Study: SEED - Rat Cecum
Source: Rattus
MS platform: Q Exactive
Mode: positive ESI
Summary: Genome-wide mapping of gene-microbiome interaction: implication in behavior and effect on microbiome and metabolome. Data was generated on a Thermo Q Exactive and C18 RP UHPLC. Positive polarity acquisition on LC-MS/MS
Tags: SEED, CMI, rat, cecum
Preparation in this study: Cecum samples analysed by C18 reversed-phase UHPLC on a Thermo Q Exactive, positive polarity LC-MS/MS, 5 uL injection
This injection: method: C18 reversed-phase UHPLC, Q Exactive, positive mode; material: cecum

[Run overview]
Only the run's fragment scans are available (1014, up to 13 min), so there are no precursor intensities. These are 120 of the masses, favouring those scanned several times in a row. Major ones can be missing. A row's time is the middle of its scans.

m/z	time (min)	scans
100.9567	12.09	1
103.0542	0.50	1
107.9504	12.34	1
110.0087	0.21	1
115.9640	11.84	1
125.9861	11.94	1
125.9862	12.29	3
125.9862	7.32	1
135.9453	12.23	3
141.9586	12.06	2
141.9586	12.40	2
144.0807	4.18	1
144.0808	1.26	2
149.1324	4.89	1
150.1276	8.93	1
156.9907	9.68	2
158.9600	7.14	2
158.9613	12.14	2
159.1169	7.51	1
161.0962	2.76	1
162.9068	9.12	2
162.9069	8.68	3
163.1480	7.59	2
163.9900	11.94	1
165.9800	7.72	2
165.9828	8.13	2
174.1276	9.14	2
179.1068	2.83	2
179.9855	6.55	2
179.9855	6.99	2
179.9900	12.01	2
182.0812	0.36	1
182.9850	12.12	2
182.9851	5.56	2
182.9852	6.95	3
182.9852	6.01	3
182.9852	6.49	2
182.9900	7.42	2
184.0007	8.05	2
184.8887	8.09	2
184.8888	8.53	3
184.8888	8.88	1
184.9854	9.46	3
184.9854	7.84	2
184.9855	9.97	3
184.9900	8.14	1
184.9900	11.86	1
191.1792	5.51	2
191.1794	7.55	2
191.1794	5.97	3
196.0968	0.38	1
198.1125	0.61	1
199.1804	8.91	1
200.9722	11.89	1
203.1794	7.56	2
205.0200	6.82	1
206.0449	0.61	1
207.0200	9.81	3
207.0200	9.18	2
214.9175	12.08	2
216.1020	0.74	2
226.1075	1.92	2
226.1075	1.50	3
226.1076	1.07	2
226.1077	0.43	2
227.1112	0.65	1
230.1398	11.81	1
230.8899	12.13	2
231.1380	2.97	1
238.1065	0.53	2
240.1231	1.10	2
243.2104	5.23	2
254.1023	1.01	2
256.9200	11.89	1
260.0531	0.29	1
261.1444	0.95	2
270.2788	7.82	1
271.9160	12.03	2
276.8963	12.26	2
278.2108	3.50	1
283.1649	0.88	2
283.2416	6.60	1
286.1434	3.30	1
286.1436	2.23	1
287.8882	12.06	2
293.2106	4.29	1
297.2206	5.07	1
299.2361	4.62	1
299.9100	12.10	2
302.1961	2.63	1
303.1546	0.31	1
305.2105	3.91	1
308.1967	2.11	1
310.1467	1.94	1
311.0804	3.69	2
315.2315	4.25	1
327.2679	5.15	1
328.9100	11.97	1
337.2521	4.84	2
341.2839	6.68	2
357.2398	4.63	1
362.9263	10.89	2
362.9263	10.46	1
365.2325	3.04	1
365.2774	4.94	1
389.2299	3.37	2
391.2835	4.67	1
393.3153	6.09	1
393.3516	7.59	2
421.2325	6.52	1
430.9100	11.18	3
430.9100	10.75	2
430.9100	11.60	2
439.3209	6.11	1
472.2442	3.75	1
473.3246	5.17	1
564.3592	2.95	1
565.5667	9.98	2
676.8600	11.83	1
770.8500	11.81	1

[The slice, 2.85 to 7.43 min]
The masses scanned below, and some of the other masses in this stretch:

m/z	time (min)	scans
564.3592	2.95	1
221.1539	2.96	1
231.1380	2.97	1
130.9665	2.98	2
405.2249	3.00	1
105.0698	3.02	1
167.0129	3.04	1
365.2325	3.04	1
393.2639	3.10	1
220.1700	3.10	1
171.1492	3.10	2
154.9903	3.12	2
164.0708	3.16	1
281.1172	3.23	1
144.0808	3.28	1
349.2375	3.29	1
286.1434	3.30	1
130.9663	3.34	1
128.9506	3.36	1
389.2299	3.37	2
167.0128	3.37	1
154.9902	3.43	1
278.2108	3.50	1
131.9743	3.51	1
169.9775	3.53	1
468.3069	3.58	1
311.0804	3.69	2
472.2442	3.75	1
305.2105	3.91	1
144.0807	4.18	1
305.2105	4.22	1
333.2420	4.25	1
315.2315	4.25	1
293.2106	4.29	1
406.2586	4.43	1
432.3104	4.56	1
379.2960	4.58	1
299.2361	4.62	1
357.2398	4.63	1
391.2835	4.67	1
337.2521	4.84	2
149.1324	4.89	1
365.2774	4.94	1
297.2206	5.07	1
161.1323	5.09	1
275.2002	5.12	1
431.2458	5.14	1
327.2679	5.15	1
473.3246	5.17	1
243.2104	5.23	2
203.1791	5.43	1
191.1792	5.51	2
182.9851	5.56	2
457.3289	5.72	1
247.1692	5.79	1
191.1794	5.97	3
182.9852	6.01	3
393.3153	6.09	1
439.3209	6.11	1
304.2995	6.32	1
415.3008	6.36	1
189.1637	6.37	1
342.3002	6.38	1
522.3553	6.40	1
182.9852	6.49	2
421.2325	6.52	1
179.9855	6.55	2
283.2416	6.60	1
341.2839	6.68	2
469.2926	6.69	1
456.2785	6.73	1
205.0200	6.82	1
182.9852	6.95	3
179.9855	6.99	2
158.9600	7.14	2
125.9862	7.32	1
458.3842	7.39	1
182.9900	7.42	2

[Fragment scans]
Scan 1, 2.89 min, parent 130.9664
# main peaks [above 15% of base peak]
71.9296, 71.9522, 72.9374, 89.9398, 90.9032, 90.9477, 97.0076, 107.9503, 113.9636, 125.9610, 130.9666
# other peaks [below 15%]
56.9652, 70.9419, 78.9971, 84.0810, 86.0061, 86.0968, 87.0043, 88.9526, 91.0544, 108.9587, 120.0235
Likely inorganic or metal-containing ion. Estimated probability 0.80.

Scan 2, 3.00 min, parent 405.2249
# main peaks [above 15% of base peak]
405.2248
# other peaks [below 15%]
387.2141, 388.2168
C21H34NaO6+; most likely C21H34O6 as [M+Na]+. No structure assigned. Estimated probability 0.98.
Possible structures for C21H34O6 [M+Na]+ (probability):
- Sarcostin, CC(O)C1(O)CCC2(O)C3(O)CC=C4CC(O)CCC4(C)C3CC(O)C12C, p=16%
- CC(O)C1(O)CCC2(O)C3CC=C4CC(O)CCC4(C)C3C(O)C2(O)C1C, p=3%
- not listed, p=81%
Peak assignments:
- 405.2248 C21H34NaO6+ (precursor)
- 387.2141 C21H32NaO5+

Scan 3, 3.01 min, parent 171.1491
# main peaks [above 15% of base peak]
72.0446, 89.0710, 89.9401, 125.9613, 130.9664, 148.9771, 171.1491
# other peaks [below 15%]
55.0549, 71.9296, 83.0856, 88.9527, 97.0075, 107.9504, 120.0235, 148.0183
Ion formula probably C9H19N2O+. Some main peaks are unassigned, so the spectrum may be mixed.

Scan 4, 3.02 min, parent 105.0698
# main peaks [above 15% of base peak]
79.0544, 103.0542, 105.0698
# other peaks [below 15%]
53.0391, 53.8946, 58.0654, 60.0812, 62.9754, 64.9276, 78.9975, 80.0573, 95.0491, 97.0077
Composition C8H9+; not identified further. A better scan would help confirm this.

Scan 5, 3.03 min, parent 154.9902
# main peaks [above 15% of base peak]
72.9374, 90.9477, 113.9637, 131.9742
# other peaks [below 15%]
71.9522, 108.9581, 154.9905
Likely inorganic or metal-containing ion. Estimated probability 0.80.

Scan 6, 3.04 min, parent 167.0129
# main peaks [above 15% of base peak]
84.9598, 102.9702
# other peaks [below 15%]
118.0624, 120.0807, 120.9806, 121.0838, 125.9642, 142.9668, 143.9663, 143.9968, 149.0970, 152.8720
Reads as calcium adduct ion (CaC5H7N2O2+). Estimated probability 0.86.

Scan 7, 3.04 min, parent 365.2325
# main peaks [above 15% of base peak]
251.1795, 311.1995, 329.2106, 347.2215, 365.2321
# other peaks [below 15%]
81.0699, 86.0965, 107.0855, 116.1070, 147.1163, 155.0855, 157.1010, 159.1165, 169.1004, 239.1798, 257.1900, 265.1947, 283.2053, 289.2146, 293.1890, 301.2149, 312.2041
C21H33O5+; most likely C21H32O5 as [M+H]+. No structure assigned.

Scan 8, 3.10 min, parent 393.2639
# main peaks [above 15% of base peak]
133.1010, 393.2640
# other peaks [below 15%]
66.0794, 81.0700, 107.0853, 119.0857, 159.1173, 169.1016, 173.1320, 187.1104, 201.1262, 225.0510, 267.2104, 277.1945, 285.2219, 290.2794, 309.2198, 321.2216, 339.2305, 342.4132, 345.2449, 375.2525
Ion formula probably C23H37O5+. A better scan would help confirm this. Estimated probability 0.89.
Peak assignments:
- 393.2640 C23H37O5+ (precursor)
- 375.2525 C23H35O4+
- 321.2216 C23H29O+
- 285.2219 C20H29O+
- 277.1945 C21H25+
- 267.2104 C20H27+
- 173.1320 C13H17+
- 169.1016 C13H13+
- 159.1173 C12H15+
- 133.1010 C10H13+
- 119.0857 C9H11+
- 107.0853 C8H11+
- 81.0700 C6H9+

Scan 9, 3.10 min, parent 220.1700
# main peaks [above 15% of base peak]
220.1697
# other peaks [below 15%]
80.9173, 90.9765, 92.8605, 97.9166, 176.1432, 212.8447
Ion formula probably C14H22NO+. A better scan would help confirm this.

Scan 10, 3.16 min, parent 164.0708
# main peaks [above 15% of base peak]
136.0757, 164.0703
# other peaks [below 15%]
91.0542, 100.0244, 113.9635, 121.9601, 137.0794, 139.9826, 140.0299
Composition C9H10NO2+; not identified further. A better scan would help confirm this. Estimated probability 0.95.
Possible structures for C9H11NO3 [M+H-H2O]+ (probability):
- Tyrosine, NC(Cc1ccc(O)cc1)C(=O)O, p=25%
- not listed, p=75%
Peak assignments:
- 164.0703 C9H10NO2+ (precursor)
- 136.0757 C8H10NO+
- 91.0542 C7H7+

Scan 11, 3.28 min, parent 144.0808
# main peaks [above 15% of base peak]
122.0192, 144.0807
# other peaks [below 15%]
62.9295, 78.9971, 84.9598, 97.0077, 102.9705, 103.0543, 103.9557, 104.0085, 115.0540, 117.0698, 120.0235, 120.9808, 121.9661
Composition C10H10N+; not identified further. Possibly formed in the source.

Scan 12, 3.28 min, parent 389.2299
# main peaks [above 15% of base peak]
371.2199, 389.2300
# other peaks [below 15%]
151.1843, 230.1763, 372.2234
C21H34NaO5+; most likely C21H34O5 as [M+Na]+. No structure assigned. Estimated probability 0.86.
Possible structures for C21H34O5 [M+Na]+ (probability):
- Arbaprostil, CCCCCC(C)(O)C=CC1C(O)CC(=O)C1CC=CCCCC(=O)O, p=44%
- 15(R)-15-methyl Prostaglandin D2, CCCCCC(C)(O)C=CC1C(=O)CC(O)C1CC=CCCCC(=O)O, p=8%
- CCCCC(C)C(O)C=CC1C(O)CC(=O)C1CC=CCCCC(=O)O, p=8%
- CCCCCC(O)C=C(C)C1C(O)CC(=O)C1CC=CCCCC(=O)O, p=4%
- not listed, p=36%
Peak assignments:
- 389.2300 C21H34NaO5+ (precursor)
- 371.2199 C21H32NaO4+

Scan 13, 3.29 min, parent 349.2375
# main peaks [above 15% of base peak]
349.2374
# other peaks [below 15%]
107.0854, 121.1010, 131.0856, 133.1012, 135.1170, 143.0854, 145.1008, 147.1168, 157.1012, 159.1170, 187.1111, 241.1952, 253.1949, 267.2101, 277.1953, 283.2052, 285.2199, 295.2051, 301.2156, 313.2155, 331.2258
[M+H]+ of C21H32O4; best candidate, uncertain: Alfadolone, CC12CC(=O)C3C(CCC4CC(O)CCC43C)C1CCC2C(=O)CO. Estimated probability 0.61.
Possible structures for C21H32O4 [M+H]+ (probability):
- Alfadolone, CC12CC(=O)C3C(CCC4CC(O)CCC43C)C1CCC2C(=O)CO, p=61%
- CC(=O)C1(O)CCC2C3CCC4CC(O)CCC4(C)C3C(=O)CC21C, p=7%
- CC12CCCCC1CCC1C2C2CC3(C(O)O2)C(C(=O)CO)CCC13, p=5%
- CC12CCC(O)CC1CCC1C2C(=O)CC2(C)C1CCC(=O)C2(C)O, p=4%
- not listed, p=23%
Peak assignments:
- 349.2374 C21H33O4+ (precursor)
- 331.2258 C21H31O3+
- 313.2155 C21H29O2+
- 301.2156 C20H29O2+
- 295.2051 C21H27O+
- 283.2052 C20H27O+
- 277.1953 C21H25+
- 267.2101 C20H27+
- 253.1949 C19H25+
- 241.1952 C18H25+
- 187.1111 C13H15O+
- 159.1170 C12H15+
- 157.1012 C12H13+
- 147.1168 C11H15+
- 145.1008 C11H13+
- 143.0854 C11H11+
- 135.1170 C10H15+
- 133.1012 C10H13+
- 131.0856 C10H11+
- 121.1010 C9H13+
- 107.0854 C8H11+

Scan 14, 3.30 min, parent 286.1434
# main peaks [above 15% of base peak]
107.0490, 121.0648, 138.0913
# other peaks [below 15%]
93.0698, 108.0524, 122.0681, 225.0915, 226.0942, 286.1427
[M+H]+ of C17H19NO3, probably 3-(4-hydroxyphenyl)-N-[2-(4-hydroxyphenyl)ethyl]propanamide, O=C(CCc1ccc(O)cc1)NCCc1ccc(O)cc1. Estimated probability 0.72.
Possible structures for C17H19NO3 [M+H]+ (probability):
- 3-(4-hydroxyphenyl)-N-[2-(4-hydroxyphenyl)ethyl]propanamide, O=C(CCc1ccc(O)cc1)NCCc1ccc(O)cc1, p=72%
- not listed, p=28%
Peak assignments:
- 286.1427 C17H20NO3+ (precursor)
- 138.0913 C8H12NO+ (piece *NCCc1ccc(O)cc1)
- 121.0648 C8H9O+ (piece *CCc1ccc(O)cc1)
- 107.0490 C7H7O+ hydroxybenzyl

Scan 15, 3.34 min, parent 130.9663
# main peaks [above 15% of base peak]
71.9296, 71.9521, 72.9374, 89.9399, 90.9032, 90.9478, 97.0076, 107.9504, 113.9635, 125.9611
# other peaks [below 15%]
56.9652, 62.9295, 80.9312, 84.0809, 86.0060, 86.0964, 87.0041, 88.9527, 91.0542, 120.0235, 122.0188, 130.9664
Likely inorganic or metal-containing ion. Estimated probability 0.80.

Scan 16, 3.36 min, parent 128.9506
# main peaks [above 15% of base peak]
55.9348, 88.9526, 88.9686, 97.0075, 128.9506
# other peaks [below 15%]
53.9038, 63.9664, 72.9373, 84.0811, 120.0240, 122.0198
Likely inorganic or metal-containing ion. Estimated probability 0.80.

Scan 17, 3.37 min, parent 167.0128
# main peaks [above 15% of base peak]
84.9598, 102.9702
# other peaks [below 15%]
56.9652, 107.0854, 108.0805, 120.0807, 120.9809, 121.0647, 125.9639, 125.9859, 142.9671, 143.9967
Reads as calcium adduct ion (CaC5H7N2O2+). Estimated probability 0.86.

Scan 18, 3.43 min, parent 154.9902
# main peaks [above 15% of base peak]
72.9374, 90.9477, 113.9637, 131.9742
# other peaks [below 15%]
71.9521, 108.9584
Likely inorganic or metal-containing ion. Estimated probability 0.80.

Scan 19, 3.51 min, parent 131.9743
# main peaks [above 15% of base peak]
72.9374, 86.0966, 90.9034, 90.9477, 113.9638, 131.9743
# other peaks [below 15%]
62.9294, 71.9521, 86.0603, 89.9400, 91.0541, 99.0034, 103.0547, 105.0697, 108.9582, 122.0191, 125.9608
Likely inorganic or metal-containing ion. Estimated probability 0.80.

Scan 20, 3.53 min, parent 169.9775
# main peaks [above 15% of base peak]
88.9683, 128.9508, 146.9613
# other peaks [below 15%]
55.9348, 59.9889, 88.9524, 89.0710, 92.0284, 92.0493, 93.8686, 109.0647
Likely inorganic or metal-containing ion. Estimated probability 0.80.

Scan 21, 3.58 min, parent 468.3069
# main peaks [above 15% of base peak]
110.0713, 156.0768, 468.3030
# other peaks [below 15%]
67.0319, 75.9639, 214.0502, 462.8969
Ion formula probably C24H42N3O6+. Estimated probability 0.83. Likely class: Carboxylic acids and derivatives.
Possible structures for C24H41N3O6 [M+H]+ (probability):
- CCCCCCCCC1OOC(CCCCCCCC(=O)NC(Cc2cnc[nH]2)C(=O)O)O1 (in silico), p=11%
- not listed, p=89%
Peak assignments:
- 468.3030 C24H42N3O6+ (precursor)
- 214.0502 C12H8NO3+
- 156.0768 C6H10N3O2+
- 110.0713 C5H8N3+

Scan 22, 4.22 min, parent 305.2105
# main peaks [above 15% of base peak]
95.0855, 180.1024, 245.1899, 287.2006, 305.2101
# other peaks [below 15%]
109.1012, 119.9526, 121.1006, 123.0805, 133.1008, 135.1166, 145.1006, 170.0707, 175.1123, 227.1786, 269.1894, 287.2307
C19H29O3+; most likely C19H28O3 as [M+H]+. No structure assigned. Estimated probability 0.91.
Peak assignments:
- 305.2101 C19H29O3+ (precursor)
- 287.2006 C19H27O2+
- 269.1894 C19H25O+
- 245.1899 C17H25O+
- 227.1786 C17H23+
- 175.1123 C12H15O+
- 145.1006 C11H13+
- 135.1166 C10H15+
- 133.1008 C10H13+
- 123.0805 C8H11O+
- 121.1006 C9H13+
- 109.1012 C8H13+
- 95.0855 C7H11+

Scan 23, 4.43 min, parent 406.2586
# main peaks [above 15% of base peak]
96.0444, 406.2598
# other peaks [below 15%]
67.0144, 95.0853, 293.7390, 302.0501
Composition C23H36NO5+; not identified further. Estimated probability 0.91.
Possible structures for C23H35NO5 [M+H]+ (probability):
- CCON=C(C)C1CCC2(O)C3=CC(=O)C4CC(O)C(O)CC4(C)C3CCC12C, p=6%
- CON=C(C)C1CCC2(O)C3=CC(=O)C4(C)CC(O)C(O)CC4(C)C3CCC12C, p=4%
- not listed, p=90%
Peak assignments:
- 406.2598 C23H36NO5+ (precursor)
- 96.0444 C5H6NO+

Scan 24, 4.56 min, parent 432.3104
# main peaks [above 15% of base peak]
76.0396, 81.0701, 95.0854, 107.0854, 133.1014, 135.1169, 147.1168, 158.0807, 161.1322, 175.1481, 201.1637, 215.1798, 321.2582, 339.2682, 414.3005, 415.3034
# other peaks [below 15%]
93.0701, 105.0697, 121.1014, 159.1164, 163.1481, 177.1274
[M+H-H2O]+, C26H43NO5, CC(CCC(=O)NCC(=O)O)C1CCC2C3C(O)CC4CC(O)CCC4(C)C3CCC12C, Glycoursodeoxycholic acid [level 2].
Peak assignments:
- 414.3005 C26H40NO3+
- 339.2682 C24H35O+
- 321.2582 C24H33+
- 215.1798 C16H23+
- 201.1637 C15H21+
- 177.1274 C12H17O+
- 175.1481 C13H19+
- 163.1481 C12H19+
- 161.1322 C12H17+
- 159.1164 C12H15+
- 158.0807 C7H12NO3+ (piece *C(C)CCC(=O)NCC(=O)O)
- 147.1168 C11H15+
- 135.1169 C10H15+
- 133.1014 C10H13+
- 121.1014 C9H13+
- 107.0854 C8H11+
- 105.0697 C8H9+
- 95.0854 C7H11+
- 93.0701 C7H9+
- 81.0701 C6H9+
- 76.0396 C2H6NO2+

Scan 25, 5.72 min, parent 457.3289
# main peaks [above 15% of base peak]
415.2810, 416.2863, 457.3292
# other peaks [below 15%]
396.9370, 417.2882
C27H46NaO4+; most likely C27H46O4 as [M+Na]+. No structure assigned. Estimated probability 0.93. Likely class: Steroids and steroid derivatives.
Possible structures for C27H46O4 [M+Na]+ (probability):
- CC(C)OC(=O)CCC(C)C1CCC2C3C(O)CC4CC(O)CCC4(C)C3CCC12C, p=6%
- CC(C)OC(=O)CCC(C)C1CCC2C3CCC4CC(O)CCC4(C)C3CC(O)C12C (in silico), p=5%
- not listed, p=89%
Peak assignments:
- 457.3292 C27H46NaO4+ (precursor)
- 415.2810 C24H40NaO4+

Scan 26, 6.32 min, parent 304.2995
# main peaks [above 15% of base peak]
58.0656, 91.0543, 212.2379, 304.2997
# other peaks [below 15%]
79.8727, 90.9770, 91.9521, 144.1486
Composition C21H38N+; not identified further. Estimated probability 1.00.
Peak assignments:
- 304.2997 C21H38N+ (precursor)
- 212.2379 C14H30N+
- 91.0543 C7H7+
- 58.0656 C3H8N+

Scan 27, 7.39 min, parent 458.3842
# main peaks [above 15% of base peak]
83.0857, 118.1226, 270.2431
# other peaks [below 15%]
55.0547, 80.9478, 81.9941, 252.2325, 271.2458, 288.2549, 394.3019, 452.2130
C26H52NO5+; most likely C26H51NO5 as [M+H]+. No structure assigned. Estimated probability 0.97. Likely class: Fatty Acyls.
Peak assignments:
- 270.2431 C16H32NO2+
- 252.2325 C16H30NO+
- 118.1226 C6H16NO+
- 83.0857 C6H11+
- 55.0547 C4H7+

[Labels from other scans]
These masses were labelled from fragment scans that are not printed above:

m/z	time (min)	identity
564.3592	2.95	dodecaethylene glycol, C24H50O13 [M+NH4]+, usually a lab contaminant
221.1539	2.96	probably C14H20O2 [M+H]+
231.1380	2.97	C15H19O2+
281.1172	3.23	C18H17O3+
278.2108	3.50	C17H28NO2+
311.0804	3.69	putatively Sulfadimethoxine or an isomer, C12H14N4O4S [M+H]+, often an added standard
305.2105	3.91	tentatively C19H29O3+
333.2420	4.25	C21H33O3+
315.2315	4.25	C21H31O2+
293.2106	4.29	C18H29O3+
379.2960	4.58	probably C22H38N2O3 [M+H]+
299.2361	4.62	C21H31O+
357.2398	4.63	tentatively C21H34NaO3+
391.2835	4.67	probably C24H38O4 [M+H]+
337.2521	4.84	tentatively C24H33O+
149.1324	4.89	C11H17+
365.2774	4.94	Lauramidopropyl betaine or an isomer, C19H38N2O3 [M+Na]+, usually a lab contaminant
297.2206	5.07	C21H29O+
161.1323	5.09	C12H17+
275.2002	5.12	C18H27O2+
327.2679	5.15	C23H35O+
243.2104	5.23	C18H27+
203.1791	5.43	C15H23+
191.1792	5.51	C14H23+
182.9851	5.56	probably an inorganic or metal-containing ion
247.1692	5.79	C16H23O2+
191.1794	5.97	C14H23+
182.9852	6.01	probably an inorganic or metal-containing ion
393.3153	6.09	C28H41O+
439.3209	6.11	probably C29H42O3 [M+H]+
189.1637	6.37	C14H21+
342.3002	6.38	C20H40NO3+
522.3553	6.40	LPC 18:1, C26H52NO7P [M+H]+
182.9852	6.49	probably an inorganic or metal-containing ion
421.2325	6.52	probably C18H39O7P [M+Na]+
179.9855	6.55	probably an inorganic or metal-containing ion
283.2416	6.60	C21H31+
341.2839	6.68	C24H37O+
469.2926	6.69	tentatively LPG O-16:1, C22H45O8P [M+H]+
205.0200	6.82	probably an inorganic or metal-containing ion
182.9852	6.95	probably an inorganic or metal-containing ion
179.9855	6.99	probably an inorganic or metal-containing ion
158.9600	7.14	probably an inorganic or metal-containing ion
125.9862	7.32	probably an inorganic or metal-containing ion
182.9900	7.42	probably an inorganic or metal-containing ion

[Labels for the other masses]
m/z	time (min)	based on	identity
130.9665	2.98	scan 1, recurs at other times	probably an inorganic or metal-containing ion (perhaps background, or a peak's tail)
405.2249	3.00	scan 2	probably C21H34O6 [M+Na]+
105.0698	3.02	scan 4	probably C8H9+
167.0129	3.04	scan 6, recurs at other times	probably a calcium adduct ion (perhaps background, or a peak's tail)
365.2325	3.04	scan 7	probably C21H32O5 [M+H]+
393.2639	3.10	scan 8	tentatively C23H37O5+
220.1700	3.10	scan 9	tentatively C14H22NO+
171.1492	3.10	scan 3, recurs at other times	tentatively C9H19N2O+ (the spectrum may be mixed) (perhaps background, or a peak's tail)
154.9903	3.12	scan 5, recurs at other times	probably an inorganic or metal-containing ion (perhaps background, or a peak's tail)
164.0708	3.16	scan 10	probably C9H10NO2+
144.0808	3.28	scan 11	probably C10H10N+
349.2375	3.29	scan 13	tentatively Alfadolone, C21H32O4 [M+H]+
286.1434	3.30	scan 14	likely 3-(4-hydroxyphenyl)-N-[2-(4-hydroxyphenyl)ethyl]propanamide, C17H19NO3 [M+H]+
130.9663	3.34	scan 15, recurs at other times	probably an inorganic or metal-containing ion (perhaps background, or a peak's tail)
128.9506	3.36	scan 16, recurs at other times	probably an inorganic or metal-containing ion (perhaps background, or a peak's tail)
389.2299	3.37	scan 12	probably C21H34O5 [M+Na]+
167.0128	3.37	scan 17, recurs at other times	probably a calcium adduct ion (perhaps background, or a peak's tail)
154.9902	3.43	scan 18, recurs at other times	probably an inorganic or metal-containing ion (perhaps background, or a peak's tail)
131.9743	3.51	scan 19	probably an inorganic or metal-containing ion
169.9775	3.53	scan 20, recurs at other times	probably an inorganic or metal-containing ion (perhaps background, or a peak's tail)
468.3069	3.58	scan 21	tentatively C24H42N3O6+
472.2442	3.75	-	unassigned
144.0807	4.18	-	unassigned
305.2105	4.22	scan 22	probably C19H28O3 [M+H]+
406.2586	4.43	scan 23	C23H36NO5+
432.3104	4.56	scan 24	putatively Glycoursodeoxycholic acid, C26H43NO5 [M+H-H2O]+
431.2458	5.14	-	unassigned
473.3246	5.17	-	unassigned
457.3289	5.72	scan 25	probably C27H46O4 [M+Na]+
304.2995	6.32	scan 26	C21H38N+
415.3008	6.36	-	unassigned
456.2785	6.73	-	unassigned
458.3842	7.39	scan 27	probably C26H51NO5 [M+H]+